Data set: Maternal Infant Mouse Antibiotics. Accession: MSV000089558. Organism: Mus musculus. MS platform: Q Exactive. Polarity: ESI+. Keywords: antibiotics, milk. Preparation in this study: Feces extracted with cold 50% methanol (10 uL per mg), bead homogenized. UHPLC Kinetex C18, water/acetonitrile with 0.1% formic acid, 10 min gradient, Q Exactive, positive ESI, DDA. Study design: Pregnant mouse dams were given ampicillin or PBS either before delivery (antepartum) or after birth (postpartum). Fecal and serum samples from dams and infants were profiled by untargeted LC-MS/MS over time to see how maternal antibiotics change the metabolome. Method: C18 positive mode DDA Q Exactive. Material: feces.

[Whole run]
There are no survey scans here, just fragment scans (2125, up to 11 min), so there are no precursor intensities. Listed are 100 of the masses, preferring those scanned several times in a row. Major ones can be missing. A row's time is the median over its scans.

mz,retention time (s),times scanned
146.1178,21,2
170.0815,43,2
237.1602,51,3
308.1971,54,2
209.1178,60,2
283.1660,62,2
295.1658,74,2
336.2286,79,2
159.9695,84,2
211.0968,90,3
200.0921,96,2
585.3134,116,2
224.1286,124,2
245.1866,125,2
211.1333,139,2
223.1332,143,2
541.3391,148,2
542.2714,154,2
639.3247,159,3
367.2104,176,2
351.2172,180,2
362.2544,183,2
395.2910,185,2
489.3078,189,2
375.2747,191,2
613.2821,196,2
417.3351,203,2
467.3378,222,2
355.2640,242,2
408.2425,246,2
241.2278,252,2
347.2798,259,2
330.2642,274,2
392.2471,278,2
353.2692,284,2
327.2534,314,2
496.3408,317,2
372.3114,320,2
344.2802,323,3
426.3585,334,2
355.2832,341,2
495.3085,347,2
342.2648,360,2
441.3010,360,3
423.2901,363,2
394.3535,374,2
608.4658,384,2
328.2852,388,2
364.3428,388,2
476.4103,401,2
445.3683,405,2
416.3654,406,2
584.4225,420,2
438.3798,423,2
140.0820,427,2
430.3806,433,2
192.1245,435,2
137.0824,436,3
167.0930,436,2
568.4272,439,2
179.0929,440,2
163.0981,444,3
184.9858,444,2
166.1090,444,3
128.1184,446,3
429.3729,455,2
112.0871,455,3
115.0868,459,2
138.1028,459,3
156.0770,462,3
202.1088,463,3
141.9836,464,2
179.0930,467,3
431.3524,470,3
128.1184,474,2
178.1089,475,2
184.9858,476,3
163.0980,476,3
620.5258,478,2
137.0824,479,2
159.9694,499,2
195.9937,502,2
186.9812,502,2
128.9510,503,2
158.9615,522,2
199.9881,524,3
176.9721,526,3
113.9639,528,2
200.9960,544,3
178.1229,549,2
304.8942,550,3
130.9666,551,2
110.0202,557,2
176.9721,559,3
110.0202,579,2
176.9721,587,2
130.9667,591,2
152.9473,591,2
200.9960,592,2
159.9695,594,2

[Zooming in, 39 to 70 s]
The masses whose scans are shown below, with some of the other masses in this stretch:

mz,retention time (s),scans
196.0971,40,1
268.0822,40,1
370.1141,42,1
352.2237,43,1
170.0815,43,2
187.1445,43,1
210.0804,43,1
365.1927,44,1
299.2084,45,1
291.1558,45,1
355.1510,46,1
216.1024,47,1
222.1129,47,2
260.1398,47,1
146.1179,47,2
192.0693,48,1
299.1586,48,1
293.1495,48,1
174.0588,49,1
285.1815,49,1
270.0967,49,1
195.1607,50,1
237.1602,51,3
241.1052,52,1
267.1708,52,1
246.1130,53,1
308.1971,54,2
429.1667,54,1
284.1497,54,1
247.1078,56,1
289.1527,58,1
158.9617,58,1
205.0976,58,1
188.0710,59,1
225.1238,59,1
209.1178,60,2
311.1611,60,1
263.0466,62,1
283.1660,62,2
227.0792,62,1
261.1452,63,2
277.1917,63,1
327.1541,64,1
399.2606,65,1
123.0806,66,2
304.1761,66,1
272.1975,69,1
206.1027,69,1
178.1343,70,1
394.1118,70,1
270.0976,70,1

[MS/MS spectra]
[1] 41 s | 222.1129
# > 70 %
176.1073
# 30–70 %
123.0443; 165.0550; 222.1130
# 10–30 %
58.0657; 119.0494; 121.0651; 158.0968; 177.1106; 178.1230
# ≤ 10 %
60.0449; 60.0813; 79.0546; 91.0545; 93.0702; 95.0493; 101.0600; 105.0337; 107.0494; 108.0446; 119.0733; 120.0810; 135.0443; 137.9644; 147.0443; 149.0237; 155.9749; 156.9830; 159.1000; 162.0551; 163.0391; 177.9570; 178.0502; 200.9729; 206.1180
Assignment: Likely formula C12H15NO3 ([M+H]+, ion C12H16NO3+). (p = 0.96).
Structure candidates for C12H15NO3 [M+H]+, most likely first:
- 32% 2-(cyclopropylamino)-3-(4-hydroxyphenyl)propanoic acid, O=C(O)C(Cc1ccc(O)cc1)NC1CC1
- 18% 3-(4-hydroxyphenyl)-2-(prop-2-enylamino)propanoic acid, C=CCNC(Cc1ccc(O)cc1)C(=O)O
- 50% none of these
Peak formulas, by exact mass:
- 58.0657 C3H8N+
- 60.0449 C2H6NO+
- 91.0545 C7H7+
- 93.0702 C7H9+
- 101.0600 C5H9O2+
- 108.0446 C6H6NO+
- 119.0494 C8H7O+
- 120.0810 C8H10N+
- 121.0651 C8H9O+
- 123.0443 C7H7O2+ (loss of C5H9NO)
- 135.0443 C8H7O2+ (loss of C4H9NO)
- 158.0968 C11H12N+ (loss of CH2O2 + H2O)
- 165.0550 C9H9O3+ (loss of C3H7N)
- 176.1073 C11H14NO+ (loss of CH2O2)
- 178.1230 C11H16NO+ (loss of CO2)
- 222.1130 C12H16NO3+ precursor

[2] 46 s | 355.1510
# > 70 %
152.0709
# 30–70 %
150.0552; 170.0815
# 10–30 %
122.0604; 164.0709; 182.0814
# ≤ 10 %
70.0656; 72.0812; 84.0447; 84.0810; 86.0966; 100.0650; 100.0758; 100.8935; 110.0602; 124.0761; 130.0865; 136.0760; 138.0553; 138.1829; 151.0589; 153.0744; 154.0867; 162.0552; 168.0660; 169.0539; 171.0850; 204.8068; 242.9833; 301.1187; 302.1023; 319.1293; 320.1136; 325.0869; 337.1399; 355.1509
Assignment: Likely formula C16H22N2O7 ([M+H]+, ion C16H23N2O7+). (p = 0.80).
Peak formulas, by exact mass:
- 70.0656 C4H8N+
- 84.0810 C5H10N+
- 86.0966 C5H12N+
- 100.0758 C5H10NO+
- 110.0602 C6H8NO+
- 122.0604 C7H8NO+
- 124.0761 C7H10NO+
- 130.0865 C6H12NO2+
- 136.0760 C8H10NO+
- 150.0552 C8H8NO2+
- 152.0709 C8H10NO2+
- 162.0552 C9H8NO2+
- 164.0709 C9H10NO2+
- 168.0660 C8H10NO3+
- 170.0815 C8H12NO3+
- 182.0814 C9H12NO3+
- 302.1023 C16H16NO5+ (loss of 2 H2O + NH3)
- 319.1293 C16H19N2O5+ (loss of 2 H2O)
- 320.1136 C16H18NO6+ (loss of H2O + NH3)
- 355.1509 C16H23N2O7+ precursor

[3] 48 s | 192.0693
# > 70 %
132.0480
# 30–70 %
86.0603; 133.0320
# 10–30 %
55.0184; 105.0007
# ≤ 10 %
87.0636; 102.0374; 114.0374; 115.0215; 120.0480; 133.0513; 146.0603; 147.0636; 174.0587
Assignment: Likely 3-(2-acetamidoethylsulfanyl)propanoic acid, CC(=O)NCCSCCC(=O)O (C7H13NO3S, [M+H]+). (p = 0.73).
Structure candidates for C7H13NO3S [M+H]+, most likely first:
- 73% 3-(2-acetamidoethylsulfanyl)propanoic acid, CC(=O)NCCSCCC(=O)O
- 27% none of these
Peak formulas, by exact mass:
- 55.0184 C3H3O+
- 86.0603 C4H8NO+ from *CCNC(C)=O
- 102.0374 C4H8NS+ (loss of C3H6O3)
- 105.0007 C3H5O2S+ (loss of C4H9NO)
- 115.0215 C5H7OS+ (loss of C2H7NO2)
- 132.0480 C5H10NOS+ from *CSCCNC(C)=O
- 133.0320 C5H9O2S+ from *CCSCCC(=O)O
- 174.0587 C7H12NO2S+ (loss of H2O)

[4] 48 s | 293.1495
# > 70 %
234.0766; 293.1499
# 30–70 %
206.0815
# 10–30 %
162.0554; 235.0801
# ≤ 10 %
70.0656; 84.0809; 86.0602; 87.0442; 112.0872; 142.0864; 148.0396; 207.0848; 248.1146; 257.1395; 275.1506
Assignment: Losses from the precursor: C3H9N to 234.0766. Low-mass fragments fit 112.0872 C5H10N3+, 70.0656 C4H8N+. Formula candidates: C15H21N2O4+, score 0.20. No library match.

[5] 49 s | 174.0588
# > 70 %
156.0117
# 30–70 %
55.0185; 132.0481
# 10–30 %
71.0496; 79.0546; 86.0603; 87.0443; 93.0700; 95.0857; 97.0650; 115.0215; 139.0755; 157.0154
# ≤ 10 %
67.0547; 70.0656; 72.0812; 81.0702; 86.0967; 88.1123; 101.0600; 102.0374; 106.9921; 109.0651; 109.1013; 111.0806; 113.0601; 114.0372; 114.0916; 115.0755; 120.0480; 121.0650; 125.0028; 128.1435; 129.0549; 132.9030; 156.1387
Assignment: Appears at about the same time as scan 3, and together they fit one molecule, C7H13NO3S, as [M+H]+ there and [M+H-H2O]+ here. The ion is then C7H12NO2S+.
Structure candidates, most likely first:
- 28% 3-(2-acetamidoethylsulfanyl)propanoic acid, CC(=O)NCCSCCC(=O)O as [M+H-H2O]+
- 10% S-(2-acetamidoethyl) prop-2-enethioate, C=CC(=O)SCCNC(C)=O as [M+H]+
- 3% CC(=O)NCCSC(=O)C(C)O as [M+H-H2O]+ (in silico)
- 59% none of these
Peak formulas, by exact mass:
- 55.0185 C3H3O+
- 67.0547 C5H7+
- 70.0656 C4H8N+
- 71.0496 C4H7O+
- 79.0546 C6H7+ (loss of CH5NO2S)
- 81.0702 C6H9+ (loss of CH3NO2S)
- 86.0603 C4H8NO+ (loss of C3H4OS)
- 87.0443 C4H7O2+ (loss of C3H5NS)
- 93.0700 C7H9+ (loss of H3NO2S)
- 95.0857 C7H11+ (loss of HNO2S)
- 97.0650 C6H9O+ (loss of CH3NOS)
- 101.0600 C5H9O2+ (loss of C2H3NS)
- 102.0374 C4H8NS+ (loss of C3H4O2)
- 111.0806 C7H11O+ (loss of HNOS)
- 114.0372 C5H8NS+ (loss of C2H4O2)
- 114.0916 C6H12NO+ (loss of COS)
- 115.0215 C5H7OS+ (loss of C2H5NO)
- 115.0755 C6H11O2+ (loss of CHNS)
- 132.0481 C5H10NOS+ (loss of C2H2O)

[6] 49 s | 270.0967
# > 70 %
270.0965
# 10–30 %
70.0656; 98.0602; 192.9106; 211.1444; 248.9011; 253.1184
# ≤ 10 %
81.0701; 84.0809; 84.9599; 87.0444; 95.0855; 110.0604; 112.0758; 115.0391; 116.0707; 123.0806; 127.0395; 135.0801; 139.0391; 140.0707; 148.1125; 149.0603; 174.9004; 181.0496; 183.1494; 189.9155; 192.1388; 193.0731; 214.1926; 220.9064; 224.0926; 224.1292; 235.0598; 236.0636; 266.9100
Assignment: Losses from the precursor: H2O + NH3 to 235.0598. Low-mass fragments fit 140.0707 C7H10NO2+, 139.0391 C7H7O3+, 127.0395 C6H7O3+, 123.0806 C8H11O+, 116.0707 C5H10NO2+, 115.0391 C5H7O3+, 112.0758 C6H10NO+, 110.0604 C6H8NO+, 98.0602 C5H8NO+, 95.0855 C7H11+, 87.0444 C4H7O2+, 84.0809 C5H10N+, 81.0701 C6H9+, 70.0656 C4H8N+. No formula scored well. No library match.

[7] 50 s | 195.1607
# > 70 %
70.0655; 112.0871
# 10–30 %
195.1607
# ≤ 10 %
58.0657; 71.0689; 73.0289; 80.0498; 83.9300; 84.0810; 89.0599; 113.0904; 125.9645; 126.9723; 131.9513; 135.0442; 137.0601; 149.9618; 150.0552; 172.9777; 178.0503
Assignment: Tentative composition C10H19N4+. (p = 0.53).
Peak formulas, by exact mass:
- 70.0655 C4H8N+
- 80.0498 C5H6N+
- 112.0871 C5H10N3+ (loss of C5H9N)
- 195.1607 C10H19N4+ precursor

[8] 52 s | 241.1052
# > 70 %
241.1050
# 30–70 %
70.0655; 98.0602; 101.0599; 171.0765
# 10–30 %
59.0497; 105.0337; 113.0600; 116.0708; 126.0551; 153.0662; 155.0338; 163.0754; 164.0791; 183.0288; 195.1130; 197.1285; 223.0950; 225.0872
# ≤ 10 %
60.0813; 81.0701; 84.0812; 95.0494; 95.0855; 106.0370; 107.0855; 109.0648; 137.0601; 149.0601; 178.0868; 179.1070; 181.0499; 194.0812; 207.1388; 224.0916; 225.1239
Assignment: Losses from the precursor: H2O to 223.0950. Low-mass fragments fit 171.0765 C7H11N2O3+, 116.0708 C5H10NO2+, 113.0600 C6H9O2+, 109.0648 C7H9O+, 107.0855 C8H11+, 101.0599 C5H9O2+, 98.0602 C5H8NO+, 95.0855 C7H11+, 84.0812 C5H10N+, 81.0701 C6H9+, 70.0655 C4H8N+, 60.0813 C3H10N+, 59.0497 C3H7O+. Formula candidates: C8H13N6O3+, score 0.28. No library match.

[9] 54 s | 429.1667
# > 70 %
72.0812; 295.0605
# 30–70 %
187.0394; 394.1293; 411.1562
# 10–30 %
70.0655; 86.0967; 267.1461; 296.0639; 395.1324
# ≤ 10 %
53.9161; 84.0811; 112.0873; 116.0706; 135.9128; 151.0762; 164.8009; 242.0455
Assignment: Losses from the precursor: H2O to 411.1562, H2O + NH3 to 394.1293. Formula candidates: C22H25N2O7+, score 0.76. If right, neutral C22H24N2O7, [M+H]+. Assuming C22H25N2O7+: fragments: 411.1562 C22H23N2O6+, 394.1293 C22H20NO6+, 295.0605 C17H11O5+, 242.0455 C13H8NO4+, 187.0394 C11H7O3+, 151.0762 C9H11O2+, 116.0706 C5H10NO2+, 86.0967 C5H12N+, 84.0811 C5H10N+, 72.0812 C4H10N+, 70.0655 C4H8N+. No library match.

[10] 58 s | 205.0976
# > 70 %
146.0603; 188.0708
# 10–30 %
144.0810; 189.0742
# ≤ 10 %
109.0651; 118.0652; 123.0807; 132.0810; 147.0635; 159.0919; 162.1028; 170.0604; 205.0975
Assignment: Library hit: Tryptophan; C11H12N2O2; [M+H]+; NC(Cc1c[nH]c2ccccc12)C(=O)O. The isomer O=C(O)CNCc1c[nH]c2ccccc12 fits about as well.
Peak formulas, by exact mass:
- 118.0652 C8H8N+ (loss of C3H5NO2)
- 132.0810 C9H10N+ (loss of C2H3NO2)
- 144.0810 C10H10N+ (loss of CH3NO2)
- 146.0603 C9H8NO+ (loss of C2H5NO)
- 159.0919 C10H11N2+ (loss of CH2O2)
- 170.0604 C11H8NO+ (loss of H2O + NH3)
- 188.0708 C11H10NO2+ (loss of NH3)
- 205.0975 C11H13N2O2+ precursor

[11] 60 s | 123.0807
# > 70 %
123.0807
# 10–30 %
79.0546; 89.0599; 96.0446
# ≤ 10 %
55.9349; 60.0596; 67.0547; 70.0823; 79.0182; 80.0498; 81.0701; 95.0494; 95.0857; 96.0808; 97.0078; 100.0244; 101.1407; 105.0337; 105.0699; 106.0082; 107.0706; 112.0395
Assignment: Likely formula C8H10O ([M+H]+, ion C8H11O+).

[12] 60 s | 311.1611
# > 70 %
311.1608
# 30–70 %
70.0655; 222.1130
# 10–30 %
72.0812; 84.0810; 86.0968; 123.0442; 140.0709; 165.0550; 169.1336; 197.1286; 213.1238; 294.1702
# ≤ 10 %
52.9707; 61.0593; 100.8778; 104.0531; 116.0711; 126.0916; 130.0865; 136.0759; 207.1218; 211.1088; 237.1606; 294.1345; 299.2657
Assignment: Tentative composition C15H23N2O5+. This scan alone may not settle the call. (p = 0.73).
Peak formulas, by exact mass:
- 70.0655 C4H8N+
- 72.0812 C4H10N+
- 84.0810 C5H10N+
- 86.0968 C5H12N+
- 116.0711 C5H10NO2+
- 123.0442 C7H7O2+
- 126.0916 C7H12NO+
- 130.0865 C6H12NO2+
- 136.0759 C8H10NO+
- 140.0709 C7H10NO2+
- 165.0550 C9H9O3+
- 169.1336 C9H17N2O+
- 197.1286 C10H17N2O2+
- 211.1088 C10H15N2O3+
- 213.1238 C10H17N2O3+ (loss of C5H6O2)
- 222.1130 C12H16NO3+ (loss of C3H7NO2)
- 237.1606 C13H21N2O2+ (loss of C2H2O3)
- 294.1345 C15H20NO5+ (loss of NH3)
- 311.1608 C15H23N2O5+ precursor

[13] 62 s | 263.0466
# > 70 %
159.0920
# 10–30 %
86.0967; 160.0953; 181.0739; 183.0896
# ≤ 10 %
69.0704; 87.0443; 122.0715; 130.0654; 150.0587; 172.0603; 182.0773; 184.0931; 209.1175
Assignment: Likely formula C10H12N2O3S ([M+Na]+, ion C10H12N2NaO3S+). (p = 0.85).
Peak formulas, by exact mass:
- 130.0654 C9H8N+
- 159.0920 C10H11N2+
- 181.0739 C10H10N2Na+ (loss of H2O3S)
- 183.0896 C10H12N2Na+ (loss of SO3)

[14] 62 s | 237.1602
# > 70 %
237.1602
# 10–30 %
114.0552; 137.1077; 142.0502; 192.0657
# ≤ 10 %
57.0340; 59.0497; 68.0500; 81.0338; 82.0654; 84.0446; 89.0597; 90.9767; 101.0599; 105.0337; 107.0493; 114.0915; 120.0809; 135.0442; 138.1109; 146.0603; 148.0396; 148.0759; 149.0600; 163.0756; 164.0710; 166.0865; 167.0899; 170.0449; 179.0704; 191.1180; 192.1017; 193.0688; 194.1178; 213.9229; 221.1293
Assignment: Composition C13H21N2O2+; not identified further. This scan alone may not settle the call. (p = 0.94).
Structure candidates for C13H20N2O2 [M+H]+, most likely first:
- 11% N-(4-aminobutyl)-3-(2-hydroxyphenyl)propanamide, NCCCCNC(=O)CCc1ccccc1O
- 4% N-(4-aminobutyl)-3-(4-hydroxyphenyl)propanimidic acid, NCCCCNC(=O)CCc1ccc(O)cc1
- 3% NCCCCNC(=O)C(O)Cc1ccccc1 (in silico)
- 82% none of these
Peak formulas, by exact mass:
- 59.0497 C3H7O+
- 81.0338 C5H5O+
- 82.0654 C5H8N+
- 84.0446 C4H6NO+
- 101.0599 C5H9O2+
- 105.0337 C7H5O+
- 107.0493 C7H7O+
- 114.0552 C5H8NO2+
- 120.0809 C8H10N+
- 137.1077 C8H13N2+
- 148.0759 C9H10NO+ (loss of C4H11NO)
- 149.0600 C9H9O2+ (loss of C4H12N2)
- 163.0756 C10H11O2+ (loss of C3H10N2)
- 164.0710 C9H10NO2+ (loss of C4H11N)
- 166.0865 C9H12NO2+ (loss of C4H9N)
- 221.1293 C12H17N2O2+ (loss of CH4)
- 237.1602 C13H21N2O2+ precursor

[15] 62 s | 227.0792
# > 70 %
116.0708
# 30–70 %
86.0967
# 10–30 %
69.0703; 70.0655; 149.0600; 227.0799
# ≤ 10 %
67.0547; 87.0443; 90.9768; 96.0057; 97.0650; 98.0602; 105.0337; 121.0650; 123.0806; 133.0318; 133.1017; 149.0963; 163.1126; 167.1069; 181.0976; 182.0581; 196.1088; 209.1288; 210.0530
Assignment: Comes out with scan 10, and the two masses fit one molecule, C11H12N2O2, as [M+H]+ there and [M+Na]+ here. [M+Na]+ of C11H12N2O2; best candidate, uncertain: Tryptophan, NC(Cc1c[nH]c2ccccc12)C(=O)O. (p = 0.55).
Structure candidates for C11H12N2O2 [M+Na]+, most likely first:
- 55% Tryptophan, NC(Cc1c[nH]c2ccccc12)C(=O)O
- 45% none of these
Peak formulas, by exact mass:
- 69.0703 C5H9+
- 70.0655 C4H8N+
- 87.0443 C4H7O2+
- 105.0337 C7H5O+
- 116.0708 C5H10NO2+
- 149.0600 C9H9O2+ (loss of C2H3N2Na)
- 210.0530 C11H9NNaO2+ (loss of NH3)
- 227.0799 C11H12N2NaO2+ precursor

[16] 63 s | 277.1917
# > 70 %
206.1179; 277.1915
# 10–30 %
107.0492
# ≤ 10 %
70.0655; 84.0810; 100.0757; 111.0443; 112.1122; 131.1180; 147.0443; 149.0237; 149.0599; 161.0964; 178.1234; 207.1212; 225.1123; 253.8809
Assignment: Likely formula C16H24N2O2 ([M+H]+, ion C16H25N2O2+). (p = 0.87).
Structure candidates for C16H24N2O2 [M+H]+, most likely first:
- 21% O=C(CCc1ccc(O)cc1)NCCCN1CCCC1 (in silico)
- 79% none of these
Peak formulas, by exact mass:
- 107.0492 C7H7O+
- 112.1122 C7H14N+
- 147.0443 C9H7O2+
- 149.0599 C9H9O2+
- 206.1179 C12H16NO2+ (loss of C4H9N)
- 277.1915 C16H25N2O2+ precursor

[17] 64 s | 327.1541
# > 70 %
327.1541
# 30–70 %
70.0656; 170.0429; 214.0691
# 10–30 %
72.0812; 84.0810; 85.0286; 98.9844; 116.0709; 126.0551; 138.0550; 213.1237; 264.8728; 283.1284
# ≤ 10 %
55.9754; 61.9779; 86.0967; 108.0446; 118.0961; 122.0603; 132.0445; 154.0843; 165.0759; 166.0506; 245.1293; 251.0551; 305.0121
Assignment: Tentative composition C13H24N2NaO6+. This scan alone may not settle the call. (p = 0.75).
Peak formulas, by exact mass:
- 70.0656 C4H8N+
- 72.0812 C4H10N+
- 84.0810 C5H10N+
- 85.0286 C4H5O2+
- 86.0967 C5H12N+
- 108.0446 C6H6NO+
- 116.0709 C5H10NO2+
- 122.0603 C7H8NO+
- 126.0551 C6H8NO2+
- 132.0445 C8H6NO+
- 138.0550 C7H8NO2+
- 154.0843 C6H13NNaO2+
- 165.0759 C6H13O5+
- 166.0506 C8H8NO3+
- 170.0429 C5H9NNaO4+
- 213.1237 C10H17N2O3+
- 214.0691 C7H13NNaO5+
- 327.1541 C13H24N2NaO6+ precursor

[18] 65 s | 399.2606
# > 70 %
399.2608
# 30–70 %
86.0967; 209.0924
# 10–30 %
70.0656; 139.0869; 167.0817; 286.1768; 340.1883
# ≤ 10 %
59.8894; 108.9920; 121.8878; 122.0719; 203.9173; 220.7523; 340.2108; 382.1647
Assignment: Losses from the precursor: C3H9N to 340.1883. Formula candidates: C19H35N4O5+, score 0.62. If right, neutral C19H34N4O5, [M+H]+. Assuming C19H35N4O5+: assigned product ions: 340.1883 C16H26N3O5+, 286.1768 C13H24N3O4+, 209.0924 C10H13N2O3+, 167.0817 C8H11N2O2+, 139.0869 C7H11N2O+, 122.0719 C6H8N3+, 86.0967 C5H12N+, 70.0656 C4H8N+. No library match.

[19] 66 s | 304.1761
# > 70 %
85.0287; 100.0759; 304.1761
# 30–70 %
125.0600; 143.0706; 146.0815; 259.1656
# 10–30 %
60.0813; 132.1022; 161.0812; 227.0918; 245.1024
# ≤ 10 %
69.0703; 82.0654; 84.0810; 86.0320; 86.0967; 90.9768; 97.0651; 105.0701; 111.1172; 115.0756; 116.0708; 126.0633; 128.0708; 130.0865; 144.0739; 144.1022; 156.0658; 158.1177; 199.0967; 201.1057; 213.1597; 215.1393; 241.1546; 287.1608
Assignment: CAR 7:1;O2, C14H25NO6, [M+H]+; acylcarnitine by its class-specific fragments.
Peak formulas, by exact mass:
- 60.0813 C3H10N+
- 69.0703 C5H9+
- 84.0810 C5H10N+
- 85.0287 C4H5O2+
- 86.0967 C5H12N+
- 97.0651 C6H9O+
- 100.0759 C5H10NO+
- 111.1172 C8H15+
- 115.0756 C6H11O2+
- 116.0708 C5H10NO2+
- 125.0600 C7H9O2+
- 130.0865 C6H12NO2+
- 132.1022 C6H14NO2+
- 143.0706 C7H11O3+
- 144.1022 C7H14NO2+
- 146.0815 C6H12NO3+
- 161.0812 C7H13O4+
- 227.0918 C11H15O5+
- 245.1024 C11H17O6+ (loss of C3H9N)
- 304.1761 C14H26NO6+ precursor

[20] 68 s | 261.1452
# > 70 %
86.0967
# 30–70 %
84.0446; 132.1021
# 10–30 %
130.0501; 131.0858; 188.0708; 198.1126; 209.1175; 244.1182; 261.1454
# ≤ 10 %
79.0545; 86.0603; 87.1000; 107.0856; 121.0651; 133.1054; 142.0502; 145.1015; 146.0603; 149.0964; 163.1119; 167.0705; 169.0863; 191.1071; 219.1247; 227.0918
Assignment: Tentative: gamma-Glutamylleucine (C11H20N2O5, [M+H]+), CC(C)CC(N=C(O)CCC(N)C(=O)O)C(=O)O, or a close isomer.
Peak formulas, by exact mass:
- 84.0446 C4H6NO+
- 86.0603 C4H8NO+
- 86.0967 C5H12N+
- 130.0501 C5H8NO3+
- 132.1021 C6H14NO2+
- 142.0502 C6H8NO3+
- 169.0863 C9H13O3+ (loss of C2H8N2O2)
- 198.1126 C10H16NO3+ (loss of CH5NO2)
- 244.1182 C11H18NO5+ (loss of NH3)
- 261.1454 C11H21N2O5+ precursor

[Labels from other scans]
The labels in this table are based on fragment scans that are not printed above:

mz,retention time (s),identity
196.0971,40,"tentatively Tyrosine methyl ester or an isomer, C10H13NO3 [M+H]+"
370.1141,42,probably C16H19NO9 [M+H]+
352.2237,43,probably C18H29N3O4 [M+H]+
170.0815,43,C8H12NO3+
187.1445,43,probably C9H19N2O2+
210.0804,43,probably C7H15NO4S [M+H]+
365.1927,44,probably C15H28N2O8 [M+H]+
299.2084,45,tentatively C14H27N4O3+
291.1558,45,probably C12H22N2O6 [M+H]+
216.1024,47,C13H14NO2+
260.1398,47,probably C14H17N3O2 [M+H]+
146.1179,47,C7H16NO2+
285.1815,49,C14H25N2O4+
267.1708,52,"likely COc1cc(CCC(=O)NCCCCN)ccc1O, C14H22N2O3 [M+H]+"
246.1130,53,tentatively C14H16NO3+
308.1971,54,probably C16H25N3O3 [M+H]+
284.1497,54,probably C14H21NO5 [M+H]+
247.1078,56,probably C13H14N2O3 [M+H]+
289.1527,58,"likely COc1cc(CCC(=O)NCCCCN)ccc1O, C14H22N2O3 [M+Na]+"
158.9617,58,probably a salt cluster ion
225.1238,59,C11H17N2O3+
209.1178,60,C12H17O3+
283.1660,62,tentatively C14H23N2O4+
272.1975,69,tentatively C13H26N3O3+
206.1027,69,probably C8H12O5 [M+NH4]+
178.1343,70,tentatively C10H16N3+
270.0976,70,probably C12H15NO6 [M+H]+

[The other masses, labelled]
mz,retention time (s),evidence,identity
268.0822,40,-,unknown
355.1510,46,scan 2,probably C16H22N2O7 [M+H]+
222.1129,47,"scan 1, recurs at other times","probably C12H15NO3 [M+H]+ (perhaps background, or a peak's tail)"
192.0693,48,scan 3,"likely 3-(2-acetamidoethylsulfanyl)propanoic acid, C7H13NO3S [M+H]+"
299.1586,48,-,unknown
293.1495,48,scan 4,unknown
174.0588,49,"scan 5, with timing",probably [M+H-H2O]+ of the molecule that gives 192.0693 (likely 3-(2-acetamidoethylsulfanyl)propanoic acid)
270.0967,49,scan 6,unknown
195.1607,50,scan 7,tentatively C10H19N4+
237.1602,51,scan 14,probably C13H21N2O2+
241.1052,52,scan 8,unknown
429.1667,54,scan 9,unknown
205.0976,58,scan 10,"putatively Tryptophan or an isomer, C11H12N2O2 [M+H]+"
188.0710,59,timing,probably [M+H-NH3]+ of the molecule that gives 205.0976 (putatively Tryptophan or an isomer)
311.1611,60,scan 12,tentatively C15H23N2O5+
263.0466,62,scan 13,probably C10H12N2O3S [M+Na]+
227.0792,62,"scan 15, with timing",probably [M+Na]+ of the molecule that gives 205.0976 (putatively Tryptophan or an isomer)
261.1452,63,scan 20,"tentatively gamma-Glutamylleucine or an isomer, C11H20N2O5 [M+H]+"
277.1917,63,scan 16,probably C16H24N2O2 [M+H]+
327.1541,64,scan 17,tentatively C13H24N2NaO6+
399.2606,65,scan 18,unknown
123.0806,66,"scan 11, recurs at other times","probably C8H10O [M+H]+ (perhaps background, or a peak's tail)"
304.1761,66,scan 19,"CAR 7:1;O2, C14H25NO6 [M+H]+"
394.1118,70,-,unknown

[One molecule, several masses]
- At 48 s, 2 masses probably come from one molecule, likely 3-(2-acetamidoethylsulfanyl)propanoic acid (C7H13NO3S): 192.0693 [M+H]+ and 174.0588 [M+H-H2O]+.
- At 58 s, 3 masses probably come from one molecule, putatively Tryptophan or an isomer (C11H12N2O2): 205.0976 [M+H]+, 227.0792 [M+Na]+ and 188.0710 [M+H-NH3]+.